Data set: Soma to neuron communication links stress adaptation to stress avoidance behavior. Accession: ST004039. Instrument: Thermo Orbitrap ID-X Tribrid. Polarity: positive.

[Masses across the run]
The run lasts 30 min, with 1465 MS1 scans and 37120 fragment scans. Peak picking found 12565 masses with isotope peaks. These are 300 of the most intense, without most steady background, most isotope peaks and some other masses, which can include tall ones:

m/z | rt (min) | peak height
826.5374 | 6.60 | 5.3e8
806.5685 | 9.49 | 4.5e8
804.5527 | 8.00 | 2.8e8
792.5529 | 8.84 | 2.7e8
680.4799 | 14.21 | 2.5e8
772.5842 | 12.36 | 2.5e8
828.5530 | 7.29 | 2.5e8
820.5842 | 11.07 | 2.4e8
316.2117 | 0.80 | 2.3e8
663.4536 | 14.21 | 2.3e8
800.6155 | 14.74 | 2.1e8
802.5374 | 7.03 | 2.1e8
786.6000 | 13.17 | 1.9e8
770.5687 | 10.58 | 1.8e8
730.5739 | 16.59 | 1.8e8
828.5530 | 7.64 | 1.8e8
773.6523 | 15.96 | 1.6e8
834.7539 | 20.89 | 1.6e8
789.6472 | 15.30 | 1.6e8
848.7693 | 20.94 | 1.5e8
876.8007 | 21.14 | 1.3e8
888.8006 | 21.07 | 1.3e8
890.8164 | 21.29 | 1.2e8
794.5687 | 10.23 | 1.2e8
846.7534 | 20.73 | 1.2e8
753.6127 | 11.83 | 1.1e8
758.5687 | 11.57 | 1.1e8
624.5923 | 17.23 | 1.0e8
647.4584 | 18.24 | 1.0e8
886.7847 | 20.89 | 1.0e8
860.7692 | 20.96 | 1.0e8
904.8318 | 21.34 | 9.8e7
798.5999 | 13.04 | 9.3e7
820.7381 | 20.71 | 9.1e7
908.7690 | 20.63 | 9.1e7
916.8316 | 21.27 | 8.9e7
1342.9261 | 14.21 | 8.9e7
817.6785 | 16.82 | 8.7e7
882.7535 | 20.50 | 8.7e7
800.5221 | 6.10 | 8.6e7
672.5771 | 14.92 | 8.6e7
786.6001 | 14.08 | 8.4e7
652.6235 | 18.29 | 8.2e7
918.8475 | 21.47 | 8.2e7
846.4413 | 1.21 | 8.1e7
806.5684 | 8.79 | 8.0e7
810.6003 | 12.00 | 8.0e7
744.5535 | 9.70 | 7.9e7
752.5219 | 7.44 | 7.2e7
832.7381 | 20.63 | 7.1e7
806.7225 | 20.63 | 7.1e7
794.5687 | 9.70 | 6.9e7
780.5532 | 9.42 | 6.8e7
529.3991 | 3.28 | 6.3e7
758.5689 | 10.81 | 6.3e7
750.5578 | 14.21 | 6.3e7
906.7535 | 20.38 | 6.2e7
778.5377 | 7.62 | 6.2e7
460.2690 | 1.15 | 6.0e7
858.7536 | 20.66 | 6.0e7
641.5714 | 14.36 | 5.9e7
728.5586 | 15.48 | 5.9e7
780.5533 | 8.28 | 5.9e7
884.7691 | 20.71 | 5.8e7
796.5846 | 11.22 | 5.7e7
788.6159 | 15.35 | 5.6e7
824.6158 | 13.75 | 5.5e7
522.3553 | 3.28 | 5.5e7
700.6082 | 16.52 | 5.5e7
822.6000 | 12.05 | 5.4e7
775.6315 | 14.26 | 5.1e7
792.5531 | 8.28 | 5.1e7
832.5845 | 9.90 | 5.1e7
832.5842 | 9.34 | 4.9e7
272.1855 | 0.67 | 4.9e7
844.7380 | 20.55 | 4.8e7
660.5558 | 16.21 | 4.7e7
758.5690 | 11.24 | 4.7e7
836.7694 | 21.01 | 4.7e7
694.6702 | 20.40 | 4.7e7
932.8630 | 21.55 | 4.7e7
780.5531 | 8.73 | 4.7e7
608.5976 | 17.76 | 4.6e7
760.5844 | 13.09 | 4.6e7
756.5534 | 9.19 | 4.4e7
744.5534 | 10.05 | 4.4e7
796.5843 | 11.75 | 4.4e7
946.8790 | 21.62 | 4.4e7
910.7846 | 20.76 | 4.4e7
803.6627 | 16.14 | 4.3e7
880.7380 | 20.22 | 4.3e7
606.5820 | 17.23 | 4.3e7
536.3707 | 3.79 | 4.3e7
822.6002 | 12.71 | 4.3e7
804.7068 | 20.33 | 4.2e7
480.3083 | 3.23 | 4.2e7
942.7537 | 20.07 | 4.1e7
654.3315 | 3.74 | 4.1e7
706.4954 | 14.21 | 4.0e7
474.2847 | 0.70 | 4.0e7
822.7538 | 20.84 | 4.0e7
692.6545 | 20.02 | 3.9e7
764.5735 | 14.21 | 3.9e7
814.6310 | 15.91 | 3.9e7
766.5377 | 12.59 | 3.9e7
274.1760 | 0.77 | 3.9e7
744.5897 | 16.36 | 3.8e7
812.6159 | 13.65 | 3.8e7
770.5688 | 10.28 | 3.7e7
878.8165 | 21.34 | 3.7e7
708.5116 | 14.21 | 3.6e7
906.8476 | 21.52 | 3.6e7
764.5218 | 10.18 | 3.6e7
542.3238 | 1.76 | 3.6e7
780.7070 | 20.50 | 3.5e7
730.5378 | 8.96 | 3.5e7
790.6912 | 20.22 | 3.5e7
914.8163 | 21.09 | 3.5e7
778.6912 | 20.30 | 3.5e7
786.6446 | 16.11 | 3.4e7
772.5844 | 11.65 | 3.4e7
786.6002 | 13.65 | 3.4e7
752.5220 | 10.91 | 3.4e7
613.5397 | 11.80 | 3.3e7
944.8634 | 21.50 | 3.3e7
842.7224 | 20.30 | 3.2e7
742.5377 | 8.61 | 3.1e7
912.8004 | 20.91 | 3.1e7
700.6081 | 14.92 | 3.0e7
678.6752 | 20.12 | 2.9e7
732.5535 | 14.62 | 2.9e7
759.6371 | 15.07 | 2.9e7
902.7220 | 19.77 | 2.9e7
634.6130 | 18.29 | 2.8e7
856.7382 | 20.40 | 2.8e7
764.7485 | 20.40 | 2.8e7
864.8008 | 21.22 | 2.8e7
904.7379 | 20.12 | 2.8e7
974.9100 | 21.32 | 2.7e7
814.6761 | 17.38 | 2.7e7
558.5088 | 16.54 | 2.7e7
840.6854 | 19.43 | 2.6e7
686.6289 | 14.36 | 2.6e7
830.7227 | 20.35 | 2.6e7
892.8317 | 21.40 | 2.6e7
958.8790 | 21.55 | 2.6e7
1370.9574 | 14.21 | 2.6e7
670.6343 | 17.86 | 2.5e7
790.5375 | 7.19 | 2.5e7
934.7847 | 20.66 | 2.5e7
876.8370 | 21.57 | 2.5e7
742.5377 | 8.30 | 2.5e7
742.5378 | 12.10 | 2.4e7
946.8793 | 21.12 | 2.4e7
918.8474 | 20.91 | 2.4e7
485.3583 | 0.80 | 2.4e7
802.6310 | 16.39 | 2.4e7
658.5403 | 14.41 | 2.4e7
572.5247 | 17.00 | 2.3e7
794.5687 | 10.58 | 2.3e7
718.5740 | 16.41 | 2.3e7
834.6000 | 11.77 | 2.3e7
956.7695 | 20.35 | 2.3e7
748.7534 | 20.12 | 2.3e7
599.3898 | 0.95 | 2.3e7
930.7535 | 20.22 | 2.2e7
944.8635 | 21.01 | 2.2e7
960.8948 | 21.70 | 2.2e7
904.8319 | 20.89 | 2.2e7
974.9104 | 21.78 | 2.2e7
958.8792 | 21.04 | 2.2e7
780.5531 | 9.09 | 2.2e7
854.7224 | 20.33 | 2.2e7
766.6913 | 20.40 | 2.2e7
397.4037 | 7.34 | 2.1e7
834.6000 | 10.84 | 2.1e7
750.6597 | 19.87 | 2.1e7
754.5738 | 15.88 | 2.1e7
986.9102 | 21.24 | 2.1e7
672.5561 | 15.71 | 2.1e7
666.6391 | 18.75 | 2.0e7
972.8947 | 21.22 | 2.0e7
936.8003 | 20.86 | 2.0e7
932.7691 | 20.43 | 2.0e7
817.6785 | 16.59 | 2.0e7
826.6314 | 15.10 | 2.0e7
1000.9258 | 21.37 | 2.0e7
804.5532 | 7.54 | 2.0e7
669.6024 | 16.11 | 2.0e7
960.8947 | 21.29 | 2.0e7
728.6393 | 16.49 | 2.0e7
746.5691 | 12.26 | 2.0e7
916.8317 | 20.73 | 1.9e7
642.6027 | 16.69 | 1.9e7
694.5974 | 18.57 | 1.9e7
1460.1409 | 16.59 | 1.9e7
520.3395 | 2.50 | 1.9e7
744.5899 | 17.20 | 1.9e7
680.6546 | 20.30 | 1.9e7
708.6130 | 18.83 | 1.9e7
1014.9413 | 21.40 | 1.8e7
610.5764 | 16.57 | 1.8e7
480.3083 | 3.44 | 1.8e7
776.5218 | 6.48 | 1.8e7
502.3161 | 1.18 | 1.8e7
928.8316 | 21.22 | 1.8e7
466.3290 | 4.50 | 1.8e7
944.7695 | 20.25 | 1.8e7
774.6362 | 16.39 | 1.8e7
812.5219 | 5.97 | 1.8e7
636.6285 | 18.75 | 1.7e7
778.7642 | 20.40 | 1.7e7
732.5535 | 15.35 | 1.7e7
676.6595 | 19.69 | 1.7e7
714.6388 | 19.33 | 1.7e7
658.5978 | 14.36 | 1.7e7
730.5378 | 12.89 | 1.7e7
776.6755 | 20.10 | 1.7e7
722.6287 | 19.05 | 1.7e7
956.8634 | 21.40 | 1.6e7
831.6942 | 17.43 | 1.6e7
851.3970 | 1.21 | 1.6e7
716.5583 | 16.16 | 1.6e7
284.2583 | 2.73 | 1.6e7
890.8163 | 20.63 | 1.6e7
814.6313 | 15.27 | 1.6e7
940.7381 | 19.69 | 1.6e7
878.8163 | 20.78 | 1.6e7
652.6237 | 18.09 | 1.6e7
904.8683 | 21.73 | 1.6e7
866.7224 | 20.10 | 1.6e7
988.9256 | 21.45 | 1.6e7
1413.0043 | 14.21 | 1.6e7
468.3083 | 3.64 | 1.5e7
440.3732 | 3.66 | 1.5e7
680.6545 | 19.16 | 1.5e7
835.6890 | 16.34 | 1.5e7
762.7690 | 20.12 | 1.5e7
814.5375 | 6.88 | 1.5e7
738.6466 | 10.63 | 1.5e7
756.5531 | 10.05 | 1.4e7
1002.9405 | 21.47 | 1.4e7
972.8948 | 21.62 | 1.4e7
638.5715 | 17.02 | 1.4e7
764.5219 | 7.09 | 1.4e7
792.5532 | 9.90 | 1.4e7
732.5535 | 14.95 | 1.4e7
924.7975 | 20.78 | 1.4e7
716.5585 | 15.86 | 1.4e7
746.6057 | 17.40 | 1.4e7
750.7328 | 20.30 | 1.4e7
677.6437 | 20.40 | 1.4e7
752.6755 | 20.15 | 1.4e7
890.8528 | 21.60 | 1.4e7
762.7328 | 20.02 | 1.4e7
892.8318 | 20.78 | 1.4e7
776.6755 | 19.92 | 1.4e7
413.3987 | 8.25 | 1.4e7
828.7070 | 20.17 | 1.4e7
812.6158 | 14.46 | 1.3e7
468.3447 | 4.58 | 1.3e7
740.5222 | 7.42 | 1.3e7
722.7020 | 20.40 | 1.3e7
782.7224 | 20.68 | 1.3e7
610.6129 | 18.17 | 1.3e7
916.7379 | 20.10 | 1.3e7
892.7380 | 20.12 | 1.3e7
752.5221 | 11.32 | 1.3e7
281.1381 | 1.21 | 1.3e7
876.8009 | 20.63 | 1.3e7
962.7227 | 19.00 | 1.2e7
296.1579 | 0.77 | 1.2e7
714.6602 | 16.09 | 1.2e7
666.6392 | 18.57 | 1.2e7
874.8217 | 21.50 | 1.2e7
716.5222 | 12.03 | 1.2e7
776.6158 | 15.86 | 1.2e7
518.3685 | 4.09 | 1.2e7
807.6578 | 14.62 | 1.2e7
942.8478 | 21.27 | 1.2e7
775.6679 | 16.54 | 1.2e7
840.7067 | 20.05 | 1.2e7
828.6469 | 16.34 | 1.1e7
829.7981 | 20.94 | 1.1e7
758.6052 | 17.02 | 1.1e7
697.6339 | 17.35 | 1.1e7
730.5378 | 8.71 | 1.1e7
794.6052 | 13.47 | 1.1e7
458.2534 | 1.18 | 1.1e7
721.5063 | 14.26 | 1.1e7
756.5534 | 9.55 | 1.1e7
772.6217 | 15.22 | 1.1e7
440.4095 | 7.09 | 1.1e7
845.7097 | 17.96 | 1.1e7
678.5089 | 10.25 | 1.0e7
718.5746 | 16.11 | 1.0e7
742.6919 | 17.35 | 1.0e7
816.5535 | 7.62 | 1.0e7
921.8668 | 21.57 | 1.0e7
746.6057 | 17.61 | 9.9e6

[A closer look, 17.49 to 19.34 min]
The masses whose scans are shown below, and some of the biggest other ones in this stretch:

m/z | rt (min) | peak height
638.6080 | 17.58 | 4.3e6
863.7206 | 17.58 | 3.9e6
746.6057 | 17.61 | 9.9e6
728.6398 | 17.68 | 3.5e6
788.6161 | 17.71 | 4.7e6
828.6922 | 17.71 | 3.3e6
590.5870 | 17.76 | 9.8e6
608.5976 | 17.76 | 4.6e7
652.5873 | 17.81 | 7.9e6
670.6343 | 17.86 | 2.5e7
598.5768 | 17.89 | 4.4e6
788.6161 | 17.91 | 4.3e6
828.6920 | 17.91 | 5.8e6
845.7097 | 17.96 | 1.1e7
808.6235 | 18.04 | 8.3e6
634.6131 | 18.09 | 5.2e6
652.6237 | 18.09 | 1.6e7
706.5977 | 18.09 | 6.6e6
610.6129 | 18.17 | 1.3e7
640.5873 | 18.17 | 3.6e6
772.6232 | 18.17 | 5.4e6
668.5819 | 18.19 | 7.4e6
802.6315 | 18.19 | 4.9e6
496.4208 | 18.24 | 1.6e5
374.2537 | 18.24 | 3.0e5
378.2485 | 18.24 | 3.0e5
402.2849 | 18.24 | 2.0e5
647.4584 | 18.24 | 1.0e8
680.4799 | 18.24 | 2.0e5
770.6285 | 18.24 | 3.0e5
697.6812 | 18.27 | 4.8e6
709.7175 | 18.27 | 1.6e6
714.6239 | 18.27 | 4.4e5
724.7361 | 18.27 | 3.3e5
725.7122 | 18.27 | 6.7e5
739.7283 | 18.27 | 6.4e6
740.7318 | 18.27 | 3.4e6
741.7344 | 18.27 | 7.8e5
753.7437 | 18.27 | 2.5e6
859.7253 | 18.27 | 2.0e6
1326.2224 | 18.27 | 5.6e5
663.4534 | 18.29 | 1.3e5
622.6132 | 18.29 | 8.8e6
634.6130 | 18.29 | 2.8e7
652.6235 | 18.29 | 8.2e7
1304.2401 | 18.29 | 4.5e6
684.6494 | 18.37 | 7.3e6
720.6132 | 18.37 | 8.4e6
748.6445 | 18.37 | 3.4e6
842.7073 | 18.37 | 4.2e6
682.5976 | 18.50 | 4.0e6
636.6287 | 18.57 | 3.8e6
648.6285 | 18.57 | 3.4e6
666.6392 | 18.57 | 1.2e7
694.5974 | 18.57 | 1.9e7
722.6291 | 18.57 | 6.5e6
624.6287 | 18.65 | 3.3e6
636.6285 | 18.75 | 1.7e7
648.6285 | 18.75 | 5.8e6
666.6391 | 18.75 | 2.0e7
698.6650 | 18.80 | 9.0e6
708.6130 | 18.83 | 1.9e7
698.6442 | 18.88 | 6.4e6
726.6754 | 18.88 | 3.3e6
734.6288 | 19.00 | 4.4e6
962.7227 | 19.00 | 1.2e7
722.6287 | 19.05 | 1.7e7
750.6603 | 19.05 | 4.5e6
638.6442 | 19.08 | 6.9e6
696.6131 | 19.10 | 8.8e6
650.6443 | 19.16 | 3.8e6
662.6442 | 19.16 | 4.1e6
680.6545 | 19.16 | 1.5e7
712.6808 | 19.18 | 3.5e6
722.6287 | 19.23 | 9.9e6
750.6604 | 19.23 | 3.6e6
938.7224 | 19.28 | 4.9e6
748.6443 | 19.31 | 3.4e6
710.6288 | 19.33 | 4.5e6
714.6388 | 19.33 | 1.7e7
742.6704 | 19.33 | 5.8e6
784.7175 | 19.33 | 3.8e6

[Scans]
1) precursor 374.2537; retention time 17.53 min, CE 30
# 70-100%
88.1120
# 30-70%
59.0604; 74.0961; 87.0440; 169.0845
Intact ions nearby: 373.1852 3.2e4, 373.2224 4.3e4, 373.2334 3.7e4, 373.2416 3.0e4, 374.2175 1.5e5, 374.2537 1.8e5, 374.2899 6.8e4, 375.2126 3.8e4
Ion formula probably C19H36NO6+. This scan alone may not settle the call. (p = 0.88) The spectrum may be mixed.
Peaks: 74.0961 = C4H12N+; 87.0440 = C4H7O2+; 88.1120 = C5H14N+

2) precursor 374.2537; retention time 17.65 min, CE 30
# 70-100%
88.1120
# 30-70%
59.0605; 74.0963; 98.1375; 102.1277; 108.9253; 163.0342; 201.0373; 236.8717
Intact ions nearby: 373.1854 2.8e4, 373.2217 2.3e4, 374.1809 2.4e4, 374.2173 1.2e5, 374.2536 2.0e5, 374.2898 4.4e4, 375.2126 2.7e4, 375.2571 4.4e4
Ion formula probably C19H36NO6+. This scan alone may not settle the call. Much of the strong signal is not assigned to this ion. The spectrum may be mixed.

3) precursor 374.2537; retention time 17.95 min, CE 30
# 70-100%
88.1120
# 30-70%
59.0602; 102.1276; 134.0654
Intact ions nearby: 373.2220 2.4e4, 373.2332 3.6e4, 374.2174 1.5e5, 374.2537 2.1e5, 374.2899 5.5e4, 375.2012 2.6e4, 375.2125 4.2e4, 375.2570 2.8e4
Ion formula probably C19H36NO6+. This scan alone may not settle the call. (p = 0.88) The spectrum may be mixed.
Peaks: 88.1120 = C5H14N+; 102.1276 = C6H16N+

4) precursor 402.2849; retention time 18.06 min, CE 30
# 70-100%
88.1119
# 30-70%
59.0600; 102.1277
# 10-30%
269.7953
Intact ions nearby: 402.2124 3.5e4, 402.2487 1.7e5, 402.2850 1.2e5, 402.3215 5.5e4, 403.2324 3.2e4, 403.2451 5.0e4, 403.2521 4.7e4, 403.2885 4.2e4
Ion formula probably C21H40NO6+. This scan alone may not settle the call. (p = 0.88) The spectrum may be mixed.
Peaks: 88.1119 = C5H14N+; 102.1277 = C6H16N+

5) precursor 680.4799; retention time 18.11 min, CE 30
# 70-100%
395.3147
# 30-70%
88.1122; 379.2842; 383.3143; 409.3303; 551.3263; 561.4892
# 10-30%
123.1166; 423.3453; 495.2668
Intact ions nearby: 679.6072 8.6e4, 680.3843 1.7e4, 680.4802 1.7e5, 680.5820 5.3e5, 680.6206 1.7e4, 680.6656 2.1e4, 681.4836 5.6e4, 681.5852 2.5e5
The ion is C42H67NO4P+. Another ion of the same compound would help confirm this. The spectrum may be mixed.

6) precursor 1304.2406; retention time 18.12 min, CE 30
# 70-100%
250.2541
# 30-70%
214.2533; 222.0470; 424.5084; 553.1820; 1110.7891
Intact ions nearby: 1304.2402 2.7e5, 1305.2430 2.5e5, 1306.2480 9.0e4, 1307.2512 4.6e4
The ion is C82H163N2O8+. This scan alone may not settle the call.

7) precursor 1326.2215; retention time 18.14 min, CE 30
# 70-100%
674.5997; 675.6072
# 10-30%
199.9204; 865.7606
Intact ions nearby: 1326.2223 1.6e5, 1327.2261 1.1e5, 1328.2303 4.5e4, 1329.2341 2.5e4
The ion is C82H162N2NaO8+. Another ion of the same compound would help confirm this. Much of the strong signal is not assigned to this ion.

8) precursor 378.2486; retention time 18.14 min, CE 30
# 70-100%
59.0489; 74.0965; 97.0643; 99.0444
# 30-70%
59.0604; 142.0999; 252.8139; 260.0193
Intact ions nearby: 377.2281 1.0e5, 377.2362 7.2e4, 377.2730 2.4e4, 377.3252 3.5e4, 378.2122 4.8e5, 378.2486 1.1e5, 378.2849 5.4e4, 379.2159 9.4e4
Ion formula probably C18H36NO7+. (p = 0.51) The spectrum may be mixed.
Peaks: 59.0489 = C3H7O+; 74.0965 = C4H12N+; 97.0643 = C6H9O+; 99.0444 = C5H7O2+

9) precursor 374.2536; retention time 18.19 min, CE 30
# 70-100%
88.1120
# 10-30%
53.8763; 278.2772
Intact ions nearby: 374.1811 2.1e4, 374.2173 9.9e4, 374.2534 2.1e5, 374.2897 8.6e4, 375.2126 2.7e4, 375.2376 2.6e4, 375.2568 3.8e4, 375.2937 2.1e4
Ion formula probably C19H36NO6+. This scan alone may not settle the call. (p = 0.83) The spectrum may be mixed.
Peaks: 88.1120 = C5H14N+

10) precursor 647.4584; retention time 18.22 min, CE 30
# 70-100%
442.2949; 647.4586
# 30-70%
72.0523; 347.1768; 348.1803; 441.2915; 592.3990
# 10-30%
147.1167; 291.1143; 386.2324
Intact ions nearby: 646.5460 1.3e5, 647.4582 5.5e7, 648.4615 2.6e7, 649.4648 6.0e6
C42H64O3P+; most likely C42H63O3P as [M+H]+. No structure assigned.

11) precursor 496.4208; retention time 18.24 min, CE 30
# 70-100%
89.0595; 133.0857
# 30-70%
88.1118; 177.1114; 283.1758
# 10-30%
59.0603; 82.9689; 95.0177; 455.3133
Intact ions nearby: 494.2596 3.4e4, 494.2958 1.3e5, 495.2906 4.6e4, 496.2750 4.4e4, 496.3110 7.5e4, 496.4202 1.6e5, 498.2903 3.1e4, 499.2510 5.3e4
Ion formula probably C26H58NO7+. (p = 0.68)

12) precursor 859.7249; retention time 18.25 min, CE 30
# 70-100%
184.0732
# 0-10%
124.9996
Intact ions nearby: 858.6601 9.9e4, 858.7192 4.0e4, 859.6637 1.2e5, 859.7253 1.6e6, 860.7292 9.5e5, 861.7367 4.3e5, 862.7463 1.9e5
Tentatively the lipid SM 44:1;O3 (C49H99N2O7P, [M+H]+). (p = 0.61).
Peaks: 184.0732 = C5H15NO4P+

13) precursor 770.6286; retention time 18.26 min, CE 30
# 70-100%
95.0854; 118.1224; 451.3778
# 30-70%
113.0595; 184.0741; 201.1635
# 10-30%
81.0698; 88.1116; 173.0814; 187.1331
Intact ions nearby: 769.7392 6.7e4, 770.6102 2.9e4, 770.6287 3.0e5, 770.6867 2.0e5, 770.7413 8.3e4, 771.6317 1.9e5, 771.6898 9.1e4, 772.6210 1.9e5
Fragments with one fitting formula: 173.0814 C9H9N4+, 118.1224 C6H16NO+, 113.0595 C6H9O2+, 95.0854 C7H11+, 88.1116 C5H14N+, 81.0698 C6H9+. The spectrum may be mixed.

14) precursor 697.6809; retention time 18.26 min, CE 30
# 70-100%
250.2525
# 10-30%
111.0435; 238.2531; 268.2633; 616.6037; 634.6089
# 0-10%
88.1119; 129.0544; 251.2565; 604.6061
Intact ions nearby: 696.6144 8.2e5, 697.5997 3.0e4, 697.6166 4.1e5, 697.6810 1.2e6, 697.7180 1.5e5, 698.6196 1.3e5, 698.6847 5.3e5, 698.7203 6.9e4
C43H89N2O4+; most likely C43H85NO4 as [M+NH4]+. No structure assigned. (p = 0.79). Likely class: Sphingolipids.
Peaks: 88.1119 = C5H14N+; 111.0435 = C6H7O2+; 129.0544 = C6H9O3+; 238.2531 = C16H32N+; 250.2525 = C17H32N+; 268.2633 = C17H34NO+

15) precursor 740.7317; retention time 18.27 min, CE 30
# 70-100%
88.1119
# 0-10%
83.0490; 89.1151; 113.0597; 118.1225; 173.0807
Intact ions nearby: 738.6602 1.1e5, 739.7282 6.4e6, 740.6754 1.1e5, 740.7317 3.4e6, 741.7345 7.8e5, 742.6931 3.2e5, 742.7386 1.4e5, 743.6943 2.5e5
Fragments with one fitting formula: 113.0597 C6H9O2+, 88.1119 C5H14N+.

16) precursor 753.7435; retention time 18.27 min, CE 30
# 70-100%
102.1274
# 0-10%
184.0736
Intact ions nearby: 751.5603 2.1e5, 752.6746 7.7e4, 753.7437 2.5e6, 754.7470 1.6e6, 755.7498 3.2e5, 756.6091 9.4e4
Tentative formulas, best first: C47H97N2O4+, score 0.36. Fragments with one fitting formula: 102.1274 C6H16N+.

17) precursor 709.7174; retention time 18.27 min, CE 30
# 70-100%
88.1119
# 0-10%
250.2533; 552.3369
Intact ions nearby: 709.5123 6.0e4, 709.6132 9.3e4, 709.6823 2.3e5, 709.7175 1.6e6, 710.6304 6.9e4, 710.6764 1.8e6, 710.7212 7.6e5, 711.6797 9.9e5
Tentative formulas, best first: C45H93N2O3+, score 0.58. If right, neutral C45H92N2O3, [M+H]+. Under C45H93N2O3+: fragment formulas: 250.2533 C17H32N+, 88.1119 C5H14N+.

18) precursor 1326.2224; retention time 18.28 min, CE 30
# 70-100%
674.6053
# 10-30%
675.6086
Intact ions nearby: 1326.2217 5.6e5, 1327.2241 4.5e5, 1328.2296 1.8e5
The ion is C82H162N2NaO8+. Another ion of the same compound would help confirm this. Much of the strong signal is not assigned to this ion.

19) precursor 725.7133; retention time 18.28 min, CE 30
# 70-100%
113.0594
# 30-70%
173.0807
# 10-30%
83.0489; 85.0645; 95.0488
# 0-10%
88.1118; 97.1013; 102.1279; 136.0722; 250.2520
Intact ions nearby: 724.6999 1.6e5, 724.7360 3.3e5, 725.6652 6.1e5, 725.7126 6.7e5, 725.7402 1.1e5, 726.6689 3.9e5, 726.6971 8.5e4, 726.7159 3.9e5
Tentative formulas, best first: C45H93N2O4+, score 0.58. Under C45H93N2O4+: peaks explained: 250.2520 C17H32N+, 173.0807 C8H13O4+, 113.0594 C6H9O2+, 102.1279 C6H16N+, 95.0488 C6H7O+, 85.0645 C5H9O+, 83.0489 C5H7O+. The spectrum may be mixed.

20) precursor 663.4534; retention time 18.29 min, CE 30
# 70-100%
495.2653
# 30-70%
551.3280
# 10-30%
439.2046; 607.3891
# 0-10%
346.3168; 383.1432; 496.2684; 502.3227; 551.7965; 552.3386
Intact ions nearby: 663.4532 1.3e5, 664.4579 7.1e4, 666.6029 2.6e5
[M+H]+, C42H63O4P, c1c(C(C)(C)C)ccc(OP(=O)(Oc2ccc(C(C)(C)C)cc2C(C)(C)C)Oc2ccc(C(C)(C)C)cc2C(C)(C)C)c1C(C)(C)C, Tris(2,4-di-tert-butylphenyl)phosphate [level 2]. Class: Organic acids and derivatives > Organic phosphoric acids and derivatives.
Peaks: 495.2653 = C30H40O4P+; 551.3280 = C34H48O4P+; 607.3891 = C38H56O4P+ (loss of C4H8)

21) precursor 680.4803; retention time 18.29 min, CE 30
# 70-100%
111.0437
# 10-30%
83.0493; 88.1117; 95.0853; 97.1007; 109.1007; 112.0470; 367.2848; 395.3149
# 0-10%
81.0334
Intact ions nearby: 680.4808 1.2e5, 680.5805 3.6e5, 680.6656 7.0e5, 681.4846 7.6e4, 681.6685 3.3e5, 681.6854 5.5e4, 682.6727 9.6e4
The ion is C42H67NO4P+. Another ion of the same compound would help confirm this. The spectrum may be mixed.

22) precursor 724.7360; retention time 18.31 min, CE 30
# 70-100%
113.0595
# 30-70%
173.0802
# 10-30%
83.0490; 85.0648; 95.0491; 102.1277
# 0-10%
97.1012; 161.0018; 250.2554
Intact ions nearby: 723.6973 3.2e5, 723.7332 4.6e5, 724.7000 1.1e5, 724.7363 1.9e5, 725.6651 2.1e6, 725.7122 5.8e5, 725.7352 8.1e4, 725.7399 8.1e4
Fragments with one fitting formula: 173.0802 C8H13O4+, 113.0595 C6H9O2+, 102.1277 C6H16N+, 97.1012 C7H13+, 95.0491 C6H7O+, 85.0648 C5H9O+, 83.0490 C5H7O+.

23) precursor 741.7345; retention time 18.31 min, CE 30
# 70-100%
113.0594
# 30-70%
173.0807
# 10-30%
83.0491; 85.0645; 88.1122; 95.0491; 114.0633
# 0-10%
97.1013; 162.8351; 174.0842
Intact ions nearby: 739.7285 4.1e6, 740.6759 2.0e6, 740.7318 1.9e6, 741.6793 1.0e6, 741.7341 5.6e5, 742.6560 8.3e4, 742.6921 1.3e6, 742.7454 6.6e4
Fragments with one fitting formula: 173.0807 C8H13O4+, 113.0594 C6H9O2+, 95.0491 C6H7O+, 88.1122 C5H14N+, 85.0645 C5H9O+, 83.0491 C5H7O+. The spectrum may be mixed.

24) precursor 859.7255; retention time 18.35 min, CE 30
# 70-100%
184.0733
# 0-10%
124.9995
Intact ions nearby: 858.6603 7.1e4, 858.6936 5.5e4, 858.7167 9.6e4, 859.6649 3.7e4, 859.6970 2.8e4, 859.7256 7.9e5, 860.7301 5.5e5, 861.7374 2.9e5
Tentatively the lipid SM 44:1;O3 (C49H99N2O7P, [M+H]+). (p = 0.61).
Peaks: 184.0733 = C5H15NO4P+

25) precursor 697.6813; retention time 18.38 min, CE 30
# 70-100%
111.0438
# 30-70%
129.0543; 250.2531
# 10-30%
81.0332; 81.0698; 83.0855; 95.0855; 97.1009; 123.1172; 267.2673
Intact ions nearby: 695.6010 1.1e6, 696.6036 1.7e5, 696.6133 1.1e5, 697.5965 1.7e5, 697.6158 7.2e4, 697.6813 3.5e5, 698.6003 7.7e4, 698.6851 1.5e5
C43H89N2O4+; most likely C43H85NO4 as [M+NH4]+. No structure assigned. This scan alone may not settle the call. (p = 0.74).
Peaks: 81.0332 = C5H5O+; 81.0698 = C6H9+; 83.0855 = C6H11+; 95.0855 = C7H11+; 97.1009 = C7H13+; 111.0438 = C6H7O2+; 123.1172 = C9H15+; 129.0543 = C6H9O3+; 250.2531 = C17H32N+; 267.2673 = C18H35O+

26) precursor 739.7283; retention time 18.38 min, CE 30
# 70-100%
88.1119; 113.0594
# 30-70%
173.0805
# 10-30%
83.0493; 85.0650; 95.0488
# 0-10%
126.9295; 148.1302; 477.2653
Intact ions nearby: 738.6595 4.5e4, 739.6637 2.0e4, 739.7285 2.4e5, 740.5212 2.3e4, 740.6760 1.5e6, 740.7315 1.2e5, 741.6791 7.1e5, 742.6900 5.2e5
Tentative formulas, best first: C46H95N2O4+, score 0.70. Under C46H95N2O4+: assigned ions: 173.0805 C8H13O4+, 113.0594 C6H9O2+, 95.0488 C6H7O+, 88.1119 C5H14N+, 85.0650 C5H9O+, 83.0493 C5H7O+.

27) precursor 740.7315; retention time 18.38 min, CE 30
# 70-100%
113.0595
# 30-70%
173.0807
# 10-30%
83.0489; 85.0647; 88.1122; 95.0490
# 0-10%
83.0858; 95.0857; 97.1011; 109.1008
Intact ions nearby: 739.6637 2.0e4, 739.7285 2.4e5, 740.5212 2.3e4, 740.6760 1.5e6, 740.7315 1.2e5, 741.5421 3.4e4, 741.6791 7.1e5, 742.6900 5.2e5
Fragments with one fitting formula: 173.0807 C8H13O4+, 113.0595 C6H9O2+, 109.1008 C8H13+, 95.0857 C7H11+, 95.0490 C6H7O+, 88.1122 C5H14N+, 85.0647 C5H9O+, 83.0489 C5H7O+. The spectrum may be mixed.

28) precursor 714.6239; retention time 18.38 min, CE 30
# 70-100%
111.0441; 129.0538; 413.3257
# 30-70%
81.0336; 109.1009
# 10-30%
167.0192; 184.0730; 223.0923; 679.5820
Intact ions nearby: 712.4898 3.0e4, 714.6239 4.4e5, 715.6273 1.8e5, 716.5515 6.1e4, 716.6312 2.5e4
C42H84NO7+; most likely C42H80O7 as [M+NH4]+. No structure assigned. (p = 0.96).
Peaks: 81.0336 = C5H5O+; 109.1009 = C8H13+; 111.0441 = C6H7O2+; 129.0538 = C6H9O3+; 167.0192 = C4H7O7+; 413.3257 = C24H45O5+
Chance of each structure for C42H80O7 [M+NH4]+: 0.14 CCCCCCCCCCCCCCCCCC(=O)OC(CO)C1OCC(O)C1OC(=O)CCCCCCCCCCCCCCCCC; 0.08 CC(C)CCCCCCCCCCCCCCC(=O)OCC(OC(=O)CCCCCCCCCCCCCCC(C)C)C1OCC(O)C1O; 0.08 CCCCCCCCCCCCCCCCCC(=O)OCC(OC(=O)CCCCCCCCCCCCCCCCC)C1OCC(O)C1O; 0.06 CCCCCCCCCCCCCCCCCC(=O)OCC1OCC(O)C(OC(=O)CCCCCCCCCCCCCCCCC)C1O; 0.05 CCCCCCCCCCCCCCCCCC(=O)OC1CC(CO)OC1(CO)OC(=O)CCCCCCCCCCCCCCCCC; 0.59 not listed

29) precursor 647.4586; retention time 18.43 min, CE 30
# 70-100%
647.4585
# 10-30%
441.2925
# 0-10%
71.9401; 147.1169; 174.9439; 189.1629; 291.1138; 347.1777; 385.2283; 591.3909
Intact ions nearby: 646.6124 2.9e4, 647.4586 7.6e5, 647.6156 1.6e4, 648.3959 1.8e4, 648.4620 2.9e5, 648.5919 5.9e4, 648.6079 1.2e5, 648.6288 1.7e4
The ion is C42H64O3P+.

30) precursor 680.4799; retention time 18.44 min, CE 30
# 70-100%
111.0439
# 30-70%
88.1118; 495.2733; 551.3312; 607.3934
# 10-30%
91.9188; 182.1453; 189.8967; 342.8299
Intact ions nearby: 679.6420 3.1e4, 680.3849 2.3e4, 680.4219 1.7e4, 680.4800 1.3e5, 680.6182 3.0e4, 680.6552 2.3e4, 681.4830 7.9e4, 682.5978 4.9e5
Ion formula probably C42H67NO4P+. This scan alone may not settle the call.

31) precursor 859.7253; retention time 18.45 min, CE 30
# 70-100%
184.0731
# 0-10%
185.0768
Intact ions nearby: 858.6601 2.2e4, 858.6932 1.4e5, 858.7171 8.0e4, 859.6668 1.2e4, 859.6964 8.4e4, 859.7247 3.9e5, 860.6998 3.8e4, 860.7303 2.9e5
Tentatively the lipid SM 44:1;O3 (C49H99N2O7P, [M+H]+). (p = 0.61).
Peaks: 184.0731 = C5H15NO4P+

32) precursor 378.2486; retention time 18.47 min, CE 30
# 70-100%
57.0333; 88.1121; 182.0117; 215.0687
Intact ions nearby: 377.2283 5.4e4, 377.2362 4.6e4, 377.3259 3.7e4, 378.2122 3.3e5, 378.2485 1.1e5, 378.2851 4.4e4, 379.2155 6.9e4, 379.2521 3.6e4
Ion formula probably C18H36NO7+. This scan alone may not settle the call. (p = 0.86) The spectrum may be mixed.
Peaks: 57.0333 = C3H5O+; 88.1121 = C5H14N+

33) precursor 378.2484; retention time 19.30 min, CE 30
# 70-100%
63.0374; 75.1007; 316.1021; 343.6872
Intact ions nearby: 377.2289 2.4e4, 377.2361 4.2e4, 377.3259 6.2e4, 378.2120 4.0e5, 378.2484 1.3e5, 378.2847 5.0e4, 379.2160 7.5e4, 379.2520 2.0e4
Ion formula probably C18H36NO7+. This scan alone may not settle the call. Much of the strong signal is not assigned to this ion. The spectrum may be mixed.

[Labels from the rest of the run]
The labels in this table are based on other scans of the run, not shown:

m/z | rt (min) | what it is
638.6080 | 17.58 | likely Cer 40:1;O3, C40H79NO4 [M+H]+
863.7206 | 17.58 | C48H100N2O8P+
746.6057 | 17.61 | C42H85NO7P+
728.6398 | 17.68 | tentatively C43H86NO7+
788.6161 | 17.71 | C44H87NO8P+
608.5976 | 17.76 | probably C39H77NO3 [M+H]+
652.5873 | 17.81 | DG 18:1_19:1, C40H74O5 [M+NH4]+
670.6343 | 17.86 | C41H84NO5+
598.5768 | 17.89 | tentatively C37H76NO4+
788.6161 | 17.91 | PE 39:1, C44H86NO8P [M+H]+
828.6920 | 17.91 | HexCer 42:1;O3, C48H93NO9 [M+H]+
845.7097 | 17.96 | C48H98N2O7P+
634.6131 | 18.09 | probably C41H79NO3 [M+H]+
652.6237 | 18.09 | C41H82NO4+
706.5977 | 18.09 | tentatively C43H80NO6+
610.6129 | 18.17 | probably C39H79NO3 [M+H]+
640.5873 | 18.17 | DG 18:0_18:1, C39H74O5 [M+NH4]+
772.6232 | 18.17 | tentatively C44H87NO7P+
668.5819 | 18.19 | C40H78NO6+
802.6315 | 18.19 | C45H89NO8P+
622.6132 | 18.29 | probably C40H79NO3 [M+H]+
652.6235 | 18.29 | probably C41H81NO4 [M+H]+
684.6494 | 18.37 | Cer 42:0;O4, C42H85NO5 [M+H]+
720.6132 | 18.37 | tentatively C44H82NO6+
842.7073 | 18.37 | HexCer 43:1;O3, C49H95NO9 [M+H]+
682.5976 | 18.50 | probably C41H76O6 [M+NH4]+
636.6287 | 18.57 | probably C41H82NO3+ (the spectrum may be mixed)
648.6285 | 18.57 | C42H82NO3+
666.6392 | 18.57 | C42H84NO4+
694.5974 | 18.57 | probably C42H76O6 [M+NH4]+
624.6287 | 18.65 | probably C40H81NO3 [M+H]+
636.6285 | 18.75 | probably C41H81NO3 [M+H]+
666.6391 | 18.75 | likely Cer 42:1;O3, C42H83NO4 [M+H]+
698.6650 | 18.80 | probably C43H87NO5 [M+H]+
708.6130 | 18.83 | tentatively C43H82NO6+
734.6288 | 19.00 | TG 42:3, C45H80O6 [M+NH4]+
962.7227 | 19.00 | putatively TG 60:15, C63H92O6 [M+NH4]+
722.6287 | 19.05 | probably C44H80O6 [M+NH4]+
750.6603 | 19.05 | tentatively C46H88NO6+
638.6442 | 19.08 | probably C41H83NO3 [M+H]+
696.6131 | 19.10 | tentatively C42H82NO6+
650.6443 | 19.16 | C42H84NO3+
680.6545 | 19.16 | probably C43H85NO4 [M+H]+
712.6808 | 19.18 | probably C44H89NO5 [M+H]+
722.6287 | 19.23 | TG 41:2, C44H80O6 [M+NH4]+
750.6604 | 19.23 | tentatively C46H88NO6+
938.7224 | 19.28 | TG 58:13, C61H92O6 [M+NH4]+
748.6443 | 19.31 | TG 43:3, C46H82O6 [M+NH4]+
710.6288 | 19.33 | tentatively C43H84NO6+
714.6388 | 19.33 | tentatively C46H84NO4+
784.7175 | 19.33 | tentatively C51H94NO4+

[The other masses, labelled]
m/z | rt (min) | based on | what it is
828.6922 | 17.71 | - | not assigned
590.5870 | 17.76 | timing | probably [M+H-H2O]+ of the molecule that gives 608.5976 (C39H77NO3)
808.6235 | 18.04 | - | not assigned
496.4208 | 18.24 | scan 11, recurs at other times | tentatively C26H58NO7+ (perhaps background, or a peak's tail)
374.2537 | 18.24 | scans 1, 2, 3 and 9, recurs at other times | tentatively C19H36NO6+ (the spectrum may be mixed) (perhaps background, or a peak's tail)
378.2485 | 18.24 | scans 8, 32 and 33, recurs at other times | tentatively C18H36NO7+ (the spectrum may be mixed) (perhaps background, or a peak's tail)
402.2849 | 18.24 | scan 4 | tentatively C21H40NO6+ (the spectrum may be mixed)
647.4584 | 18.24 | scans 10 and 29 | probably C42H63O3P [M+H]+
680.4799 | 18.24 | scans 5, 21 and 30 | probably C42H67NO4P+ (the spectrum may be mixed)
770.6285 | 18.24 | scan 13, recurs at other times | not assigned (perhaps background, or a peak's tail)
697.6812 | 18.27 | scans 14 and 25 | probably C43H85NO4 [M+NH4]+
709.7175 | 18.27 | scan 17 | not assigned
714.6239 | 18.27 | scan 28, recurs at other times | probably C42H80O7 [M+NH4]+ (perhaps background, or a peak's tail)
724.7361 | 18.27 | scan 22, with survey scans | probably an isotope peak of 723.7331
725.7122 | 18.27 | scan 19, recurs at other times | not assigned (perhaps background, or a peak's tail)
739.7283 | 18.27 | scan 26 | not assigned
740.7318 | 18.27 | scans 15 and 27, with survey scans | probably an isotope peak of 739.7283
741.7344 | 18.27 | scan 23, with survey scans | probably an isotope peak of 739.7283
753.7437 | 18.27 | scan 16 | not assigned
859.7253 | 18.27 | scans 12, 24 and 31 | tentatively SM 44:1;O3, C49H99N2O7P [M+H]+
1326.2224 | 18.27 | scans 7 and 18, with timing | probably [2M+Na]+ of the molecule that gives 652.6235 (C41H81NO4)
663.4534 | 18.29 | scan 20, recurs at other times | putatively Tris(2,4-di-tert-butylphenyl)phosphate, C42H63O4P [M+H]+, usually a lab contaminant (perhaps background, or a peak's tail)
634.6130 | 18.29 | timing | probably [M+H-H2O]+ of the molecule that gives 652.6235 (C41H81NO4)
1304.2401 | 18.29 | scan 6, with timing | probably [2M+H]+ of the molecule that gives 652.6235 (C41H81NO4)
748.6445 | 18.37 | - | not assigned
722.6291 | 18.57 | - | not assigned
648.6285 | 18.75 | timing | probably [M+H-H2O]+ of the molecule that gives 666.6391 (likely Cer 42:1;O3)
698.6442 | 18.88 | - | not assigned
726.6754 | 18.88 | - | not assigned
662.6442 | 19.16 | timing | probably [M+H-H2O]+ of the molecule that gives 680.6545 (C43H85NO4)
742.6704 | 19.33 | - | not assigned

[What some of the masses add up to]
- At 17.76 min, 2 masses probably come from one molecule, C39H77NO3: 608.5976 [M+H]+ and 590.5870 [M+H-H2O]+.
- At 18.29 min, 4 masses probably come from one molecule, C41H81NO4: 652.6235 [M+H]+, 634.6130 [M+H-H2O]+, 1304.2401 [2M+H]+ and 1326.2224 [2M+Na]+.
- At 18.75 min, 2 masses probably come from one molecule, likely Cer 42:1;O3 (C42H83NO4): 666.6391 [M+H]+ and 648.6285 [M+H-H2O]+.
- At 19.16 min, 2 masses probably come from one molecule, C43H85NO4: 680.6545 [M+H]+ and 662.6442 [M+H-H2O]+.